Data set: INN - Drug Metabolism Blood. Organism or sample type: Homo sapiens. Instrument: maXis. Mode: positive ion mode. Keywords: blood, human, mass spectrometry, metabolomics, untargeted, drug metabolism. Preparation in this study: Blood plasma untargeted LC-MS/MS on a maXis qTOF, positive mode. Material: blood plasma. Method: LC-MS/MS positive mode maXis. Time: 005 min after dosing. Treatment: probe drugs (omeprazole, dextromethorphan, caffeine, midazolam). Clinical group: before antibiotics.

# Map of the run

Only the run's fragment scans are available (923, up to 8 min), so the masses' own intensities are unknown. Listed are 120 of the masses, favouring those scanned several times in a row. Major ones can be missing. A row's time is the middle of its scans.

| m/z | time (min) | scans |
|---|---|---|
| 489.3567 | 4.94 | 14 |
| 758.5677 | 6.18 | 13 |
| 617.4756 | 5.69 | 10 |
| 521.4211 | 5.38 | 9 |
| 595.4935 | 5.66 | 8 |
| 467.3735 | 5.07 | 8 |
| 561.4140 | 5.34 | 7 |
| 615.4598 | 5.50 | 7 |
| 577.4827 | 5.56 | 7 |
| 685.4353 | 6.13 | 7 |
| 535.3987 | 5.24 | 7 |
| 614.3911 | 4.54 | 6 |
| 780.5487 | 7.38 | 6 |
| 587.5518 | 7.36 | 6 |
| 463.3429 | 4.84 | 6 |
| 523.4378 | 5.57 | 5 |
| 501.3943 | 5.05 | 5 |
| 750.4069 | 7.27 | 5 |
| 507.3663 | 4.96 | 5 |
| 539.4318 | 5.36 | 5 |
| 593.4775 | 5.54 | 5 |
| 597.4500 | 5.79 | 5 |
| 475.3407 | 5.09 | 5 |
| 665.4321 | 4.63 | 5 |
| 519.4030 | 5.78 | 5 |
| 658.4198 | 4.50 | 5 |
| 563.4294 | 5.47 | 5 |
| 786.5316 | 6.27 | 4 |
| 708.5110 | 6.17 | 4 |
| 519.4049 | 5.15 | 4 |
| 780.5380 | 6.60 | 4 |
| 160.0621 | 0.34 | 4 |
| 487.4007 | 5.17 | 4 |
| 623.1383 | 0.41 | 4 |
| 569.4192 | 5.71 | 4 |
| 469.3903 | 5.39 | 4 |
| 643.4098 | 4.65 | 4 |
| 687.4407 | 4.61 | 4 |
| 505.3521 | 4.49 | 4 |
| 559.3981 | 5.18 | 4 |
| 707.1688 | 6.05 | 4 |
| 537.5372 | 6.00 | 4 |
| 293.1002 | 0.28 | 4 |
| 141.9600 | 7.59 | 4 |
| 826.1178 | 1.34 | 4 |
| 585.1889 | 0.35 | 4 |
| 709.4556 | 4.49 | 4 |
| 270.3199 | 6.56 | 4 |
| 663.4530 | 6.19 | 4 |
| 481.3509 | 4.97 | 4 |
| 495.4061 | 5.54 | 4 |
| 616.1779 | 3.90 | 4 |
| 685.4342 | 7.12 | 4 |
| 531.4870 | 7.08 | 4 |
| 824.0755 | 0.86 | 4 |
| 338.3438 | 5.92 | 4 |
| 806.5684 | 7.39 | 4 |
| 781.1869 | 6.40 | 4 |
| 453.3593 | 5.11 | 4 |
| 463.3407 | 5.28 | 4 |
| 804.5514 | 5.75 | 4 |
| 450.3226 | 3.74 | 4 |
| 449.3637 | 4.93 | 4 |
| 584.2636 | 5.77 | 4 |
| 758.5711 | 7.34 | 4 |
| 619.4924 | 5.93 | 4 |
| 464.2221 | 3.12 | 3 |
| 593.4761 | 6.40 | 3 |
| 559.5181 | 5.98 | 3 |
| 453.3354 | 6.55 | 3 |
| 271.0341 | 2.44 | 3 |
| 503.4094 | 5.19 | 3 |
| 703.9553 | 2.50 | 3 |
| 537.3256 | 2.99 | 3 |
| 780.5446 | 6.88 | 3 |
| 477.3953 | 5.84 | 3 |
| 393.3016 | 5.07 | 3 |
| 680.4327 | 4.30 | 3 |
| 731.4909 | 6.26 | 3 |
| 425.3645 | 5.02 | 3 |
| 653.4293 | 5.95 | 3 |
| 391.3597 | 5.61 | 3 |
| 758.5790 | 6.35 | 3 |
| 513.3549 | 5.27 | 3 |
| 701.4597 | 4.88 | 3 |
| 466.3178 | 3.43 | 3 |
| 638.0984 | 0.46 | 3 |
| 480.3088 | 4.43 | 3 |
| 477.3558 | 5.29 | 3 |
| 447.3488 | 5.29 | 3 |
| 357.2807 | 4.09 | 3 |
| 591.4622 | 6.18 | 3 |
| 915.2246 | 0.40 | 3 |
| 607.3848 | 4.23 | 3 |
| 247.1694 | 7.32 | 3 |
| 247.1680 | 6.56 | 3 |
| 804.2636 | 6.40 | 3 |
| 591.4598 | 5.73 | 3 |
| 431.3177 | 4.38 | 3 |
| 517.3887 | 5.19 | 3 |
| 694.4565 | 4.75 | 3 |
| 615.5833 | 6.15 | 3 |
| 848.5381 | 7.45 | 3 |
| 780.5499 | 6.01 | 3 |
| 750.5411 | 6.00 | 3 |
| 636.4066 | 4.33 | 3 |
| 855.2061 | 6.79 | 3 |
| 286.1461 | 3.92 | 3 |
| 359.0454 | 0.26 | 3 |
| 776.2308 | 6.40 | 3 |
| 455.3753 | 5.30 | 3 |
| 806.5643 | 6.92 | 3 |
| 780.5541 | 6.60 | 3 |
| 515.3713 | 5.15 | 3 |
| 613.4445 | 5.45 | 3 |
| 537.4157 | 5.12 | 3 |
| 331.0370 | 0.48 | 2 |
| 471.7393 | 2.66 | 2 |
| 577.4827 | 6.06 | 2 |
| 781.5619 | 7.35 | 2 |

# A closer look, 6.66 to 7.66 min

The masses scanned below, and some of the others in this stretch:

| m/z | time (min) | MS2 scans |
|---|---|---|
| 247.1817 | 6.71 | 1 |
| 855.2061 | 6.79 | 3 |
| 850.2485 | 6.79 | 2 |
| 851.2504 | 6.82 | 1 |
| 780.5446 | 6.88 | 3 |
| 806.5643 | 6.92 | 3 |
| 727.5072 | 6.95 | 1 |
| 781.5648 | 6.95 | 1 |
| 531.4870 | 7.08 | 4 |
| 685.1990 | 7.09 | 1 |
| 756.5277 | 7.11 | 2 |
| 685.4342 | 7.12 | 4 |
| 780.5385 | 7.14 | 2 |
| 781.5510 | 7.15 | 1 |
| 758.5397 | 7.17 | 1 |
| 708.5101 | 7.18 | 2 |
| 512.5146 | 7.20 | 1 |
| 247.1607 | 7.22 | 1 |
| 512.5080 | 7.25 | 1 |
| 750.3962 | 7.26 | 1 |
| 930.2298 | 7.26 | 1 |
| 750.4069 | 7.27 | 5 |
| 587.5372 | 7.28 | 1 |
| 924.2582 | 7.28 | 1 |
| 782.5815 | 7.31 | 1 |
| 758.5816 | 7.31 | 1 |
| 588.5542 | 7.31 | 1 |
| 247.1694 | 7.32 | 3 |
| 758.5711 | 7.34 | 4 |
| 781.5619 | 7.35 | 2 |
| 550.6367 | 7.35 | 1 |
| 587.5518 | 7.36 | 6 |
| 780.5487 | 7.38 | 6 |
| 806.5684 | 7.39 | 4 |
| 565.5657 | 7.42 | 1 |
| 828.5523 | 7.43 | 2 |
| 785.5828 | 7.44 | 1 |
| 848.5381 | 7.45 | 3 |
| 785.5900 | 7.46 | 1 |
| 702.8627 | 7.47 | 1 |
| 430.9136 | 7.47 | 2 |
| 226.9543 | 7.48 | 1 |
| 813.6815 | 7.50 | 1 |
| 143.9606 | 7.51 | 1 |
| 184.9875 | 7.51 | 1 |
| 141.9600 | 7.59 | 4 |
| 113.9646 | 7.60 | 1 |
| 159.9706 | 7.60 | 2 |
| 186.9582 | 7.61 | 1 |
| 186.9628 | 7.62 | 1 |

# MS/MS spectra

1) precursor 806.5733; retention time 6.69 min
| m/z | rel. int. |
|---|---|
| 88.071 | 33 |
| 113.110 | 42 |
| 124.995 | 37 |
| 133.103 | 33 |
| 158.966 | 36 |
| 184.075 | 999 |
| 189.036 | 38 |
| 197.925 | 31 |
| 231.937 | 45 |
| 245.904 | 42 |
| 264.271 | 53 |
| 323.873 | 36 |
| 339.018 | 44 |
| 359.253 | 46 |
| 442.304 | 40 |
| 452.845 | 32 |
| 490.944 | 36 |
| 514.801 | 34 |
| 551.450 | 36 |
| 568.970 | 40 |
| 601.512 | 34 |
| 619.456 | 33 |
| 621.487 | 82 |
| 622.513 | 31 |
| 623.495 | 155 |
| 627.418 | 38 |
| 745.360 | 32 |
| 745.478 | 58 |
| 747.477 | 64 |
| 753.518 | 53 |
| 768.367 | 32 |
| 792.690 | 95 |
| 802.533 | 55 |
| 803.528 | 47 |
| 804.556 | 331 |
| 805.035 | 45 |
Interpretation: Fragments are those of a phosphatidylcholine. Mass fits PC 38:6, C46H80NO8P, as [M+H]+.
Fragment ions: 753.518: C46H74O6P+ loss of 2 H2O + NH3; 264.271: C18H34N+

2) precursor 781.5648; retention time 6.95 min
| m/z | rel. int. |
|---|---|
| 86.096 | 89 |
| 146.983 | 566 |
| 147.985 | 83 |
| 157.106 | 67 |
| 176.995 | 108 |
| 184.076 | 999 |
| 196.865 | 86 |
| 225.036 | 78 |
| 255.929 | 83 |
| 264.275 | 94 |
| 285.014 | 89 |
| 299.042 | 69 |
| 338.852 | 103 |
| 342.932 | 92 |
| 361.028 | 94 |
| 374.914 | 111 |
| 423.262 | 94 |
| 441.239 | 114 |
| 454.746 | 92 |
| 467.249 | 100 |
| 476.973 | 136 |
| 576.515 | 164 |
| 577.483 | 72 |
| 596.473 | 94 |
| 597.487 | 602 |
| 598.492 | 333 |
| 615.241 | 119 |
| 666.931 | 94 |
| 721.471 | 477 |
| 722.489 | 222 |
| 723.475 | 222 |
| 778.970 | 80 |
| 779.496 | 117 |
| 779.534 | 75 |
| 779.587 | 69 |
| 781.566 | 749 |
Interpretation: Neutral losses: C3H9N to 722.489. Low-mass fragments fit 86.096 C5H12N+. No formula scored well. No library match.

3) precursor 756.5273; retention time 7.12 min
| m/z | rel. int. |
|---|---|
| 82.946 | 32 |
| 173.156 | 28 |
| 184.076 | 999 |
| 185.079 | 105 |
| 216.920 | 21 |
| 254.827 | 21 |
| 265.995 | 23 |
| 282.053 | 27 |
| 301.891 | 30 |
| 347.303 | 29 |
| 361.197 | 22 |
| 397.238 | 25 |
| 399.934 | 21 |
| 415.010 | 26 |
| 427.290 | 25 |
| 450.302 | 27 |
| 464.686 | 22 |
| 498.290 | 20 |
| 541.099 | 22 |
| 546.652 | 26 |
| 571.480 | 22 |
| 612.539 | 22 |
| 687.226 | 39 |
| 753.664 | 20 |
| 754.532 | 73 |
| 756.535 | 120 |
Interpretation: Ranked ion formulas (unconfirmed): C41H74NO11+, score 0.11. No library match.

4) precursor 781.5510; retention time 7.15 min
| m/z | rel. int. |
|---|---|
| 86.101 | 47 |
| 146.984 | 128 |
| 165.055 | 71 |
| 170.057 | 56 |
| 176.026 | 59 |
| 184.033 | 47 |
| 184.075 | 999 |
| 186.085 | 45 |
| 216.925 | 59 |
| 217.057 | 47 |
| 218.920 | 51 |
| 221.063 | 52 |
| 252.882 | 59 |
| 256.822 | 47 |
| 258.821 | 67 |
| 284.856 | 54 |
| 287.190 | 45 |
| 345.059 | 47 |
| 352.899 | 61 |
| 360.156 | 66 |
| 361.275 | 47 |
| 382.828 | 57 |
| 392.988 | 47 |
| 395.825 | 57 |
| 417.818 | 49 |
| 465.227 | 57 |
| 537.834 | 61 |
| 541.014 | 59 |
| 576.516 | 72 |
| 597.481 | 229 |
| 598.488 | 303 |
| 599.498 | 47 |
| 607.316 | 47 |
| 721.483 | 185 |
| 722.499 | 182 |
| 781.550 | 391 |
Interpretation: Best ion formula, uncertain: C43H78N2O8P+.
Fragment ions: 781.550: precursor; 721.483: C41H70O8P+ loss of C2H8N2; 217.057: C4H14N2O6P+; 170.057: C4H13NO4P+; 165.055: C9H9O3+; 146.984: C4H4O4P+

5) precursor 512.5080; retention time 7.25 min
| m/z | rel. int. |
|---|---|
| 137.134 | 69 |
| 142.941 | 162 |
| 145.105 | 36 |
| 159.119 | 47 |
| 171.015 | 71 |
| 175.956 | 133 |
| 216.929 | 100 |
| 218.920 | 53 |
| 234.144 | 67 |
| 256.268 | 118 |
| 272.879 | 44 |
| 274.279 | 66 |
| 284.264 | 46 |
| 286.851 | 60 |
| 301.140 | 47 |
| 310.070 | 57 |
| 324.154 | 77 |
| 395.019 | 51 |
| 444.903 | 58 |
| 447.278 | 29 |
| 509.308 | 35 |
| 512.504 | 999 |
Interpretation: Best ion formula, uncertain: C32H66NO3+. This scan alone may not settle the call.

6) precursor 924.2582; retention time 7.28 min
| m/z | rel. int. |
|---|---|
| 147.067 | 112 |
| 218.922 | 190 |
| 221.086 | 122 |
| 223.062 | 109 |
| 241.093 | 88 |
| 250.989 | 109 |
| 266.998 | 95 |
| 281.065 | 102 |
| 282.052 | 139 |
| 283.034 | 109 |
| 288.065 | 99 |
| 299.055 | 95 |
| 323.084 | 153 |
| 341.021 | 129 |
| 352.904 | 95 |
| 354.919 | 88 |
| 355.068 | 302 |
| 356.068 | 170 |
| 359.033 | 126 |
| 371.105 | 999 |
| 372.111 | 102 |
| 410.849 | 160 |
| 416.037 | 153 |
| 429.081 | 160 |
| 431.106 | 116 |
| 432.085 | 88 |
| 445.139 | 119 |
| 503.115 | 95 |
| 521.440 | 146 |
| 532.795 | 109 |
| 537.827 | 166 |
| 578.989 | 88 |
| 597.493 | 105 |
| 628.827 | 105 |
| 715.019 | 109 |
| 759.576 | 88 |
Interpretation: Likely siloxane background ion. This scan alone may not settle the call. Confidence 0.90.

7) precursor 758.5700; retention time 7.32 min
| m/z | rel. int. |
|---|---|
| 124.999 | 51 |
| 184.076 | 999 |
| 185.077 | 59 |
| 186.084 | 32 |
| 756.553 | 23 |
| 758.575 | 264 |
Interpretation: [M+H]+ of PC 34:2, C42H80NO8P (rule-based lipid annotation).
Fragment ions: 758.575: precursor; 124.999: C2H6O4P+

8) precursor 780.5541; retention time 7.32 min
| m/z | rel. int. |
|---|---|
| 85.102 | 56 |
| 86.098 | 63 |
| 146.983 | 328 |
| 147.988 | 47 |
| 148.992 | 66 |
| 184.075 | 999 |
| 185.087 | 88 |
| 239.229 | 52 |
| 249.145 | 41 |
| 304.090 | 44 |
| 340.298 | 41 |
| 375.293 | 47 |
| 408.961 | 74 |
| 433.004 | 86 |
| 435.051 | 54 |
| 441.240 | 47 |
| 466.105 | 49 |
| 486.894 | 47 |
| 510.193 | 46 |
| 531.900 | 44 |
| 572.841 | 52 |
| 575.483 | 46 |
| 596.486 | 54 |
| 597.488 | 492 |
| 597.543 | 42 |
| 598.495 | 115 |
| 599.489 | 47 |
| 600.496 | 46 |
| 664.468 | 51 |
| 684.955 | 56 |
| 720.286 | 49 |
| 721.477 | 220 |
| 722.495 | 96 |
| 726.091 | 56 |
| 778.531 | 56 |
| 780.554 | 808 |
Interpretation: Elutes with scan 7, and the two masses fit one molecule, C42H80NO8P, as [M+H]+ there and [M+Na]+ here. So this ion is probably C42H80NNaO8P+.
Fragment ions: 780.554: precursor; 721.477: C39H71NaO8P+ loss of C3H9N; 249.145: C13H22NaO3+; 86.098: C5H12N+; 85.102: C6H13+

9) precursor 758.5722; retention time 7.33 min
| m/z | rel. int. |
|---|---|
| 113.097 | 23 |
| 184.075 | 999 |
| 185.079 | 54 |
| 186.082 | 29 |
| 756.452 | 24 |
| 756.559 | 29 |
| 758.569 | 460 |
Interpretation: Lipid: PC 34:2 (C42H80NO8P, [M+H]+).

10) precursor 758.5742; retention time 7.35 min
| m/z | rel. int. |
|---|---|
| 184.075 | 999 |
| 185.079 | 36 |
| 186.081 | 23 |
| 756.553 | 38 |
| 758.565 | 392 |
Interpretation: [M+H]+ of PC 34:2, C42H80NO8P (rule-based lipid annotation). Only the total of carbons and double bonds is known.

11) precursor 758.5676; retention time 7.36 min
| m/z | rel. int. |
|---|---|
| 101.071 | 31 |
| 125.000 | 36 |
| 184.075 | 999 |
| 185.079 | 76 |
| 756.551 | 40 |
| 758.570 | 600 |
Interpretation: phosphatidylcholine; PC 34:2; C42H80NO8P; [M+H]+.

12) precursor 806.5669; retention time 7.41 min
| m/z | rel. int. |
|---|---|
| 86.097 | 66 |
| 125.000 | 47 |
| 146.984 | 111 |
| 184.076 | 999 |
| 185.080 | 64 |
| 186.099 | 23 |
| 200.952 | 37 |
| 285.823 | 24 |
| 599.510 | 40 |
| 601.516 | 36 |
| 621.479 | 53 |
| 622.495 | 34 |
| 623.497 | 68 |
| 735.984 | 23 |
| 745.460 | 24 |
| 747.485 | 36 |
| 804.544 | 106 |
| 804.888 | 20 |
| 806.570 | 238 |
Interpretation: Ion C46H81NO8P+, likely [M+H]+ of C46H80NO8P; structure open. Confidence 0.91. Class: Glycerophospholipids.
Fragment ions: 806.570: precursor; 184.076: C12H10NO+; 146.984: C4H4O4P+; 125.000: C2H6O4P+; 86.097: C5H12N+

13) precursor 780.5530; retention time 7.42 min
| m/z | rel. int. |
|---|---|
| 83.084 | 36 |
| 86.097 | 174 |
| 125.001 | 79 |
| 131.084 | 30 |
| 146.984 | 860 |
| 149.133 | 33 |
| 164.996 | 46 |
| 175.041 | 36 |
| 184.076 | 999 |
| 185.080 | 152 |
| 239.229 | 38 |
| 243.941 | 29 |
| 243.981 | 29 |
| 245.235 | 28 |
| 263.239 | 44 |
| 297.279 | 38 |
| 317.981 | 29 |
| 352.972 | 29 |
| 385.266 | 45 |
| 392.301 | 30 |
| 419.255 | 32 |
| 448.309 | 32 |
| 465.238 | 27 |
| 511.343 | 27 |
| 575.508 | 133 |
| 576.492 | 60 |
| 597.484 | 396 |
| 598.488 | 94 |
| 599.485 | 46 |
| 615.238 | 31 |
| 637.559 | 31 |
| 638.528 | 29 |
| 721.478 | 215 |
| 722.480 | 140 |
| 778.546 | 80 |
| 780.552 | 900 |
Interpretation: Elutes with scan 7, and the two masses fit one molecule, C42H80NO8P, as [M+H]+ there and [M+Na]+ here. That would make the ion C42H80NNaO8P+.
Fragment ions: 722.480: C38H70NNaO8P+ loss of C4H10; 721.478: C39H71NaO8P+ loss of C3H9N; 575.508: C37H67O4+; 263.239: C18H31O+; 184.076: C12H10NO+; 86.097: C5H12N+

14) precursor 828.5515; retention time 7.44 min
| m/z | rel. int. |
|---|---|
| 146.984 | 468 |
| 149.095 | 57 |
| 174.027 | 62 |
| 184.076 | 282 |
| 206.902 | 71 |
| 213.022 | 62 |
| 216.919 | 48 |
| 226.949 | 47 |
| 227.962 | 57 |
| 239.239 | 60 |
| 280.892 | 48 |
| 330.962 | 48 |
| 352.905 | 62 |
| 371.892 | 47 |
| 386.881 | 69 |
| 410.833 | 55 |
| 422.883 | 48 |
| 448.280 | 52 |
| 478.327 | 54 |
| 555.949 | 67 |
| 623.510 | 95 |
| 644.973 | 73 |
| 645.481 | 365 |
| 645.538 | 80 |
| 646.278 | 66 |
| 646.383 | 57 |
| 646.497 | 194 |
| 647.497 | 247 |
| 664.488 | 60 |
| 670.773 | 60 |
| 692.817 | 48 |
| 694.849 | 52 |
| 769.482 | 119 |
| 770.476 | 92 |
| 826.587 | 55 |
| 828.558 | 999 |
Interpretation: Appears at about the same time as scan 12, and the two masses fit one molecule, C46H80NO8P, as [M+H]+ there and [M+Na]+ here. Tentatively the lipid PC O-38:7;O (C46H80NO8P, [M+Na]+). Confidence 0.68.
Fragment ions: 828.558: precursor; 770.476: C42H70NNaO8P+ loss of C4H10; 769.482: C43H71NaO8P+ loss of C3H9N; 239.239: C16H31O+; 184.076: C12H10NO+

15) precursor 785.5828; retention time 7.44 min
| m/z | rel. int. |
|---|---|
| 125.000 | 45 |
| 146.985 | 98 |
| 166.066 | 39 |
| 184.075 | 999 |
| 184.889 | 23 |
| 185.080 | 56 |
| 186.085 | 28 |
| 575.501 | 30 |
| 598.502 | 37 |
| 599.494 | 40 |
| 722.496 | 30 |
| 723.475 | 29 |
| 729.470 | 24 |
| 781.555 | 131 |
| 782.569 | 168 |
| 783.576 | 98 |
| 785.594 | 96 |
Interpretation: Best ion formula, uncertain: C43H82N2O8P+. This scan alone may not settle the call. Confidence 0.68.
Fragment ions: 146.985: C4H4O4P+

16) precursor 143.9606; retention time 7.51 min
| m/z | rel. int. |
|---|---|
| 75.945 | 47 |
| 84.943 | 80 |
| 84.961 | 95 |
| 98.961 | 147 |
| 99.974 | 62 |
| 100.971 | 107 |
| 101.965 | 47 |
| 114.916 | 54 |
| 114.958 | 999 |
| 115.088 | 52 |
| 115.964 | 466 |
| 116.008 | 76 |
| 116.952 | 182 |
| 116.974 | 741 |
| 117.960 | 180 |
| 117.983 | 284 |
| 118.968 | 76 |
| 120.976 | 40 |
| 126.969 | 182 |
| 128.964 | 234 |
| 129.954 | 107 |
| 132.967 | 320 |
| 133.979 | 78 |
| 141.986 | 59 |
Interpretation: Likely inorganic or metal-containing ion. Confidence 0.80.

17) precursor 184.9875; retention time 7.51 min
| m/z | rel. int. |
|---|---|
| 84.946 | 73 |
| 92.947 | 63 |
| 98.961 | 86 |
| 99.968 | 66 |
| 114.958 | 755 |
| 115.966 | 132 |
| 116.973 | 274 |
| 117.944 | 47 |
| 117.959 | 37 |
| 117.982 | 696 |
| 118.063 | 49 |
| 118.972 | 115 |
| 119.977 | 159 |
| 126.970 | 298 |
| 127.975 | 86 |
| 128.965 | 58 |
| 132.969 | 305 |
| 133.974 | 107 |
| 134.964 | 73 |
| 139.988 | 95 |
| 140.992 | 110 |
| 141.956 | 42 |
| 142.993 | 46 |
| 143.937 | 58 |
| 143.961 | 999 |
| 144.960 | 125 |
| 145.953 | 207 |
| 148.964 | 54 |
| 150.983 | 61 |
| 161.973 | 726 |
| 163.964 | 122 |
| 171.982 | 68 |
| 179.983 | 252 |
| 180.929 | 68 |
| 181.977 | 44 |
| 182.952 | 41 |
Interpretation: Likely inorganic or metal-containing ion. Confidence 0.80.

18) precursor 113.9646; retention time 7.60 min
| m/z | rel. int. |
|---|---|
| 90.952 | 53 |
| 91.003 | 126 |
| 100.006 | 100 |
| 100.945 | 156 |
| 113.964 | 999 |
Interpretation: Likely inorganic or metal-containing ion. This scan alone may not settle the call. Confidence 0.77.

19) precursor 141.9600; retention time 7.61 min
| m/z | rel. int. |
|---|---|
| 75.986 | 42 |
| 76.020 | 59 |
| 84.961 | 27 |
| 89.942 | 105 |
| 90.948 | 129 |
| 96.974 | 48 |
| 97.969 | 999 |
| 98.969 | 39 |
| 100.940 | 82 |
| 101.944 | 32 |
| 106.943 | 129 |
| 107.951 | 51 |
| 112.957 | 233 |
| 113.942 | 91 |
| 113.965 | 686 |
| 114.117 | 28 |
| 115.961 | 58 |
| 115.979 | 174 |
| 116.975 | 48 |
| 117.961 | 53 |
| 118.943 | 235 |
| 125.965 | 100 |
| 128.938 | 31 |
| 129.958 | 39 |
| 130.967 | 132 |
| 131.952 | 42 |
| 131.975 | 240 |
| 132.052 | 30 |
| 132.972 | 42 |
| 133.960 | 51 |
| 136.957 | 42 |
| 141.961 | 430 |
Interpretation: Likely inorganic or metal-containing ion. Confidence 0.80.

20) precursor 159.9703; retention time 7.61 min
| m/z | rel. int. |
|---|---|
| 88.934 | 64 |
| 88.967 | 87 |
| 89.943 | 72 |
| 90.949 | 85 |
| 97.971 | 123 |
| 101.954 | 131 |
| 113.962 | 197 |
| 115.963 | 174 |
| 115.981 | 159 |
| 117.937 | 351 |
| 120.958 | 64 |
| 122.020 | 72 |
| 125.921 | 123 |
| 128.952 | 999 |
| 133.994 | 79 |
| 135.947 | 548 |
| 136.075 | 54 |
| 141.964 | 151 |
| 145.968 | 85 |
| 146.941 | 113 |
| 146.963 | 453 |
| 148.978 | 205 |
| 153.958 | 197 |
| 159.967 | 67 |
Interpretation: Likely inorganic or metal-containing ion. Confidence 0.80.

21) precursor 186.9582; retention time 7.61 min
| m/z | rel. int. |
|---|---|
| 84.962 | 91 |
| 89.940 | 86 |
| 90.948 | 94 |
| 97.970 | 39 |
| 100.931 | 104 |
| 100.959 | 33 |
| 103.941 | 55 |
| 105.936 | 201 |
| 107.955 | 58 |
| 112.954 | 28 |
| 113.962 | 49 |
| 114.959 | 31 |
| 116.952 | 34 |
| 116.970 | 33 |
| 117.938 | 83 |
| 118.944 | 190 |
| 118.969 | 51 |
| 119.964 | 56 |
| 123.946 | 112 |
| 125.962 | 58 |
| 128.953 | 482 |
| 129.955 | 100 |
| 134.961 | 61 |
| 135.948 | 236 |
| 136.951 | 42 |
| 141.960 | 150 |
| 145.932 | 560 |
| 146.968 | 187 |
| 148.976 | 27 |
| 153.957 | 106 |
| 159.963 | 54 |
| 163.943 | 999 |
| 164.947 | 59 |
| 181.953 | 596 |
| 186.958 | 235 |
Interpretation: Likely inorganic or metal-containing ion. Confidence 0.80.

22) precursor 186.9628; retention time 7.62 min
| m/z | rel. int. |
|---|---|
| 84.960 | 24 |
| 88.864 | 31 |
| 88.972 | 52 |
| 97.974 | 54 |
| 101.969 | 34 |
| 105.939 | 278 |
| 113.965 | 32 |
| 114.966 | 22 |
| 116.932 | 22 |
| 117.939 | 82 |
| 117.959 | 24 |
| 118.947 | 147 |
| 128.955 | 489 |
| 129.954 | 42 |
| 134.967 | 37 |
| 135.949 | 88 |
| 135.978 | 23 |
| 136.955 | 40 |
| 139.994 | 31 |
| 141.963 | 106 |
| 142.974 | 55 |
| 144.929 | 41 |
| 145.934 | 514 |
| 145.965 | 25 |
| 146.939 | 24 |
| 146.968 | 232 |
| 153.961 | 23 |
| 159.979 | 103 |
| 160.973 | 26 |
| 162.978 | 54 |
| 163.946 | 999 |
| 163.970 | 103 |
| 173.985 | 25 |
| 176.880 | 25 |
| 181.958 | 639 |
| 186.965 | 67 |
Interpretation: Likely inorganic or metal-containing ion. Confidence 0.80.

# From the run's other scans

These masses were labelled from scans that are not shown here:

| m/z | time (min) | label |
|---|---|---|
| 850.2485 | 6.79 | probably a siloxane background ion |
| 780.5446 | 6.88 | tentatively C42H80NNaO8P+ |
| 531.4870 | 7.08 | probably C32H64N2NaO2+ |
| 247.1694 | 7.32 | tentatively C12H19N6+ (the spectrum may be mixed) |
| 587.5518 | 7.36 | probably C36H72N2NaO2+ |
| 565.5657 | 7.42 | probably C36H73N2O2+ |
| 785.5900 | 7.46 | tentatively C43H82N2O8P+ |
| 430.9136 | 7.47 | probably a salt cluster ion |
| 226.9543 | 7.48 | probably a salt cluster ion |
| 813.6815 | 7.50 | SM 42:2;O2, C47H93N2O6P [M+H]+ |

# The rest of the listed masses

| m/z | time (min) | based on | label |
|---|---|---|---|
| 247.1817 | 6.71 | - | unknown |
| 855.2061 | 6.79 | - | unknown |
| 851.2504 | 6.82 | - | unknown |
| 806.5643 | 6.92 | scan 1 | PC 38:6, C46H80NO8P [M+H]+ |
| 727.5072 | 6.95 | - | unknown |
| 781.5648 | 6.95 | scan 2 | unknown |
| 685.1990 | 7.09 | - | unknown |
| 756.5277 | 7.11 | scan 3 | unknown |
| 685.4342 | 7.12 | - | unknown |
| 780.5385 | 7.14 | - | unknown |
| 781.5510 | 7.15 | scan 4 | tentatively C43H78N2O8P+ |
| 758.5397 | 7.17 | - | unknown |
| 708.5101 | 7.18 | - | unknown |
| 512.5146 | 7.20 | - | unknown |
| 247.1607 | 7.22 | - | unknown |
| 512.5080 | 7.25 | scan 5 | tentatively C32H66NO3+ |
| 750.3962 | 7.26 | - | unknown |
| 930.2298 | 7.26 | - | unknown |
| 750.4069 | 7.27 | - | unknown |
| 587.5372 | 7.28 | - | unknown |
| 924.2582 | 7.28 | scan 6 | probably a siloxane background ion |
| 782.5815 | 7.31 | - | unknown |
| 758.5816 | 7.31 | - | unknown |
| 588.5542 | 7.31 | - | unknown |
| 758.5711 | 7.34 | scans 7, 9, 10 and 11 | PC 34:2, C42H80NO8P [M+H]+ |
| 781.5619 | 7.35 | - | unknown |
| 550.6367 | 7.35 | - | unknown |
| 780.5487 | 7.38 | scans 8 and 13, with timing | probably [M+Na]+ of the molecule that gives 758.5711 (PC 34:2) |
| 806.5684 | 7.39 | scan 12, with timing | probably [M+H]+ of the molecule that gives 828.5523 (tentatively PC O-38:7;O) |
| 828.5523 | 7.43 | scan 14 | tentatively PC O-38:7;O, C46H80NO8P [M+Na]+ |
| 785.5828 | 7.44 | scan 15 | tentatively C43H82N2O8P+ |
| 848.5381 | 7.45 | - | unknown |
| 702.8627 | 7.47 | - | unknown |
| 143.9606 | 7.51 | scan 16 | probably an inorganic or metal-containing ion |
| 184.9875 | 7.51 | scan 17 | probably an inorganic or metal-containing ion |
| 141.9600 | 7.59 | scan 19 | probably an inorganic or metal-containing ion |
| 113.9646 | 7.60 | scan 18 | probably an inorganic or metal-containing ion |
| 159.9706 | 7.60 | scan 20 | probably an inorganic or metal-containing ion |
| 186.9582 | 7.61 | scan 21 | probably an inorganic or metal-containing ion |
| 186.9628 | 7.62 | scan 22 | probably an inorganic or metal-containing ion |

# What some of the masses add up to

- At 7.34 min, 2 masses probably come from one molecule, PC 34:2 (C42H80NO8P): 758.5711 [M+H]+ and 780.5487 [M+Na]+.
- At 7.43 min, 2 masses probably come from one molecule, tentatively PC O-38:7;O (C46H80NO8P): 828.5523 [M+Na]+ and 806.5684 [M+H]+.